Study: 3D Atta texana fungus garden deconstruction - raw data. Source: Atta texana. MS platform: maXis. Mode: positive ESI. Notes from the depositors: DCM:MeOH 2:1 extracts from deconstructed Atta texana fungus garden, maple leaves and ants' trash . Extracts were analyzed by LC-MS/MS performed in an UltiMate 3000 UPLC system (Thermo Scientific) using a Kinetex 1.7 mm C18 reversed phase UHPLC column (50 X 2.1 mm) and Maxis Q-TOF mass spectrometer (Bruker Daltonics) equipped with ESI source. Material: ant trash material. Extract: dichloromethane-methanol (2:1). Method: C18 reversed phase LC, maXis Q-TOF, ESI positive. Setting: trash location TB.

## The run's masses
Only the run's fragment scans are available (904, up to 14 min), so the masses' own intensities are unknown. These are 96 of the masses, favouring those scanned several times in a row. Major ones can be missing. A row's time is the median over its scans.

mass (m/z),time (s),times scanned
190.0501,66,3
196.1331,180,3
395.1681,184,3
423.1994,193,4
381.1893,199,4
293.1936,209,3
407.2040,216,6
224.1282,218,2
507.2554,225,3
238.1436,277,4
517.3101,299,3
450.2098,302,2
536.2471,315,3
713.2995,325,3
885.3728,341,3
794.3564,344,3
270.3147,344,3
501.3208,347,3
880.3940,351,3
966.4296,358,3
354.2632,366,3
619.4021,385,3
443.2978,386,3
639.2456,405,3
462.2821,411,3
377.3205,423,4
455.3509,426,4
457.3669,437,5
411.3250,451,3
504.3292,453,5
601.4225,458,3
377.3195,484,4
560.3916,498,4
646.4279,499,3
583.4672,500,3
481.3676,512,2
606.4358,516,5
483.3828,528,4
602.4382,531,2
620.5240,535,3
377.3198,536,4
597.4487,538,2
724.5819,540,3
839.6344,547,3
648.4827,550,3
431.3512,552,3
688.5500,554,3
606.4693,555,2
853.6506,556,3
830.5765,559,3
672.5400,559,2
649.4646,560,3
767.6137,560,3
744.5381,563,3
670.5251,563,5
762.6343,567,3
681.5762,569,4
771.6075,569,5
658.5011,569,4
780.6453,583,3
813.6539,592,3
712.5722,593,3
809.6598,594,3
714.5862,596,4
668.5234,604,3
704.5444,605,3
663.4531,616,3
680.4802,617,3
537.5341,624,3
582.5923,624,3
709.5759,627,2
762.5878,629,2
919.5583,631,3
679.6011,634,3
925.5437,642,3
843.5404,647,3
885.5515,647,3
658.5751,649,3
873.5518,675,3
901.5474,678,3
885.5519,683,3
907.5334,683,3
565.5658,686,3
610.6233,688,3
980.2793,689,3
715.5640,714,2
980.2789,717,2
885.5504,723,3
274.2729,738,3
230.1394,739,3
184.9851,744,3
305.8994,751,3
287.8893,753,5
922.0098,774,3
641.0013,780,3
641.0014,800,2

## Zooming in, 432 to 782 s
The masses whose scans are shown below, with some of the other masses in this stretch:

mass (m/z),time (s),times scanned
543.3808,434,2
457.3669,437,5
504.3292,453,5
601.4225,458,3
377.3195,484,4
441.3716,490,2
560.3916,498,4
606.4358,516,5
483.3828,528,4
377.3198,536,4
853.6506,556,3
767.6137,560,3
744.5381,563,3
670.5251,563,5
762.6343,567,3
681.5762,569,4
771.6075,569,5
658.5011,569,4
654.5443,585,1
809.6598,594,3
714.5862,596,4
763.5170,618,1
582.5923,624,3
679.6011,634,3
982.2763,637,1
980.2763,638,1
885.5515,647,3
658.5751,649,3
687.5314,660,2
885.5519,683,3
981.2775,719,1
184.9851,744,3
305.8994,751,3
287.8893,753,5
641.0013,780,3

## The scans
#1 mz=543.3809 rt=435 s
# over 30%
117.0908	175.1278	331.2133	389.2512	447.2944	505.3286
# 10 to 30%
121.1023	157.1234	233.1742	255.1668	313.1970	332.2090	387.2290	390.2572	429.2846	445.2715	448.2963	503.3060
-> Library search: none. No formula scored well.

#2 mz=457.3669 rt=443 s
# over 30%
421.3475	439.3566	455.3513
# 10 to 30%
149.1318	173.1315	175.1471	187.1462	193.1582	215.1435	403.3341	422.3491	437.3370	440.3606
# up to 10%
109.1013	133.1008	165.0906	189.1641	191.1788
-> The ion is C30H49O3+. A better scan would help confirm this.
Peaks:
- 109.1013 C8H13+
- 133.1008 C10H13+
- 149.1318 C11H17+
- 165.0906 C10H13O2+
- 173.1315 C13H17+
- 175.1471 C13H19+
- 189.1641 C14H21+
- 191.1788 C14H23+
- 193.1582 C13H21O+
- 215.1435 C15H19O+
- 403.3341 C30H43+ (loss of 3 H2O)
- 421.3475 C30H45O+ (loss of 2 H2O)
- 439.3566 C30H47O2+ (loss of H2O)

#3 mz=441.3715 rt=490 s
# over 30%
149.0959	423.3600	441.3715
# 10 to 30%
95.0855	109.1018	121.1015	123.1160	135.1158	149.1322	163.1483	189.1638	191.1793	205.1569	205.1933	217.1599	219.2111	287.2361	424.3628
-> C30H49O2+; most likely C30H48O2 as [M+H]+. No structure assigned. Likely class: Prenol lipids.
Peaks:
- 95.0855 C7H11+
- 109.1018 C8H13+
- 121.1015 C9H13+
- 123.1160 C9H15+
- 135.1158 C10H15+
- 149.0959 C10H13O+
- 149.1322 C11H17+
- 163.1483 C12H19+
- 189.1638 C14H21+
- 191.1793 C14H23+
- 219.2111 C16H27+
- 287.2361 C20H31O+ (loss of C10H18O)
- 423.3600 C30H47O+ (loss of H2O)
- 441.3715 precursor
Candidates for C30H48O2 [M+H]+, with the chance of each:
- 0.10 22-Hydoxy-2-hopen-1-one, CC(C)(O)C1CCC2(C)C1CCC1(C)C2CCC2C3(C)C(=O)C=CC(C)(C)C3CCC21C
- 0.06 11-oxo-beta-amyrin, CC1(C)CCC2(C)CCC3(C)C(=CC(=O)C4C5(C)CCC(O)C(C)(C)C5CCC43C)C2C1
- 0.84 other

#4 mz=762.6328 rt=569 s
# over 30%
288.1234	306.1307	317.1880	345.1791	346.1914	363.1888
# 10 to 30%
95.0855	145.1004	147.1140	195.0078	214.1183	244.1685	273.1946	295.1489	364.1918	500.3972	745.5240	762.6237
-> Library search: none. No formula scored well. By mass alone: 145.1004 C11H13+, 95.0855 C7H11+.

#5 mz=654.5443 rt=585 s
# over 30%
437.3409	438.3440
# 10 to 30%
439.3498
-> Tentative composition C42H72NO4+. A better scan would help confirm this.
Peaks:
- 437.3409 C30H45O2+

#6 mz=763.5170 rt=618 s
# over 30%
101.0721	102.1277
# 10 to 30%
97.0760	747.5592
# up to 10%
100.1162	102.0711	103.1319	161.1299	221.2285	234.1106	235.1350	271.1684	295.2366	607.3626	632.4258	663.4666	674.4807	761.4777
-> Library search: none. No formula scored well. By mass alone: 102.1277 C6H16N+, 97.0760 C5H9N2+.

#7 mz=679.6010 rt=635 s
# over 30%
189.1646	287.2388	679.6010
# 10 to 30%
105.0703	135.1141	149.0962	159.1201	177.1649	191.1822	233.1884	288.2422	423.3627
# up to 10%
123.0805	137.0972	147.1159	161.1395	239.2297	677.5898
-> Tentative composition C46H79O3+.

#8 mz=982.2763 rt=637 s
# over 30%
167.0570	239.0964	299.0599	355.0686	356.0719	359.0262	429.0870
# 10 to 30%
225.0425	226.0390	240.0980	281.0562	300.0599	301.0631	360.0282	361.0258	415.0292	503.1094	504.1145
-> Likely siloxane background ion.

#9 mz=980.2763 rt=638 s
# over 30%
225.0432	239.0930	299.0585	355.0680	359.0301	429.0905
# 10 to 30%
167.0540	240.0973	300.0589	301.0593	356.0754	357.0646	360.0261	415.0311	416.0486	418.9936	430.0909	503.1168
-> Likely siloxane background ion. A better scan would help confirm this.

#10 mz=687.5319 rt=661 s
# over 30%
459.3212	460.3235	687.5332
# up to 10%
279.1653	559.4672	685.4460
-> C44H72NaO4+; most likely C44H72O4 as [M+Na]+. No structure assigned. This ion alone may not settle the call.
Peaks:
- 459.3212 C30H44NaO2+
- 559.4672 C34H64NaO4+ (loss of C10H8)
- 687.5332 precursor

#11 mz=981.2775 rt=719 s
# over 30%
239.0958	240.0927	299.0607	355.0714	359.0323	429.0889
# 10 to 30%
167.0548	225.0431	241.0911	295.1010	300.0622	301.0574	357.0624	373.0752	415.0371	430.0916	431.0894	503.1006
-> Likely siloxane background ion.

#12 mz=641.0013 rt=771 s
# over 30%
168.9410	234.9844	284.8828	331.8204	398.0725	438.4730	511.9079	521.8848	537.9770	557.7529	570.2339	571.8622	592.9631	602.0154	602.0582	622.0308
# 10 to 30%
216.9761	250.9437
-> Likely inorganic or metal-containing ion.

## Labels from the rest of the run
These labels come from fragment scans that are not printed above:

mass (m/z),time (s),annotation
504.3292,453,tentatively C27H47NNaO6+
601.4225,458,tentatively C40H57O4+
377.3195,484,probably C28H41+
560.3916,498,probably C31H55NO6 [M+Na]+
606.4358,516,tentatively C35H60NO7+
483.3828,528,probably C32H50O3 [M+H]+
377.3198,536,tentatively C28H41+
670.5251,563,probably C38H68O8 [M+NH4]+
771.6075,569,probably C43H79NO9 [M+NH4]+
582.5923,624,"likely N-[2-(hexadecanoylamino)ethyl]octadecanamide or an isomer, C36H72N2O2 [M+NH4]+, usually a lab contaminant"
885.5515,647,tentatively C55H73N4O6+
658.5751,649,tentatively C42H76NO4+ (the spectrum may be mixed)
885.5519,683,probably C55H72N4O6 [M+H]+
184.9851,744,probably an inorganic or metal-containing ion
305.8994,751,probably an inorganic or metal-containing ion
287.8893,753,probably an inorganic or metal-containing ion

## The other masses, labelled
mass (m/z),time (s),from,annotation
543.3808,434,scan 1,unknown
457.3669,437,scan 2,probably C30H49O3+
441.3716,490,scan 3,probably C30H48O2 [M+H]+
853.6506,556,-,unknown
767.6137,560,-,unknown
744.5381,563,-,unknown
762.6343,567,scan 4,unknown
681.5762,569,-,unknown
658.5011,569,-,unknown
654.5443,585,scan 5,tentatively C42H72NO4+
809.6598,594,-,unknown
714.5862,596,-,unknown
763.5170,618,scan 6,unknown
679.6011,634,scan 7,tentatively C46H79O3+
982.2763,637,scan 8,probably a siloxane background ion
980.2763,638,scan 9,probably a siloxane background ion
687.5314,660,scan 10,probably C44H72O4 [M+Na]+
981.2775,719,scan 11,probably a siloxane background ion
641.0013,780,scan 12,probably an inorganic or metal-containing ion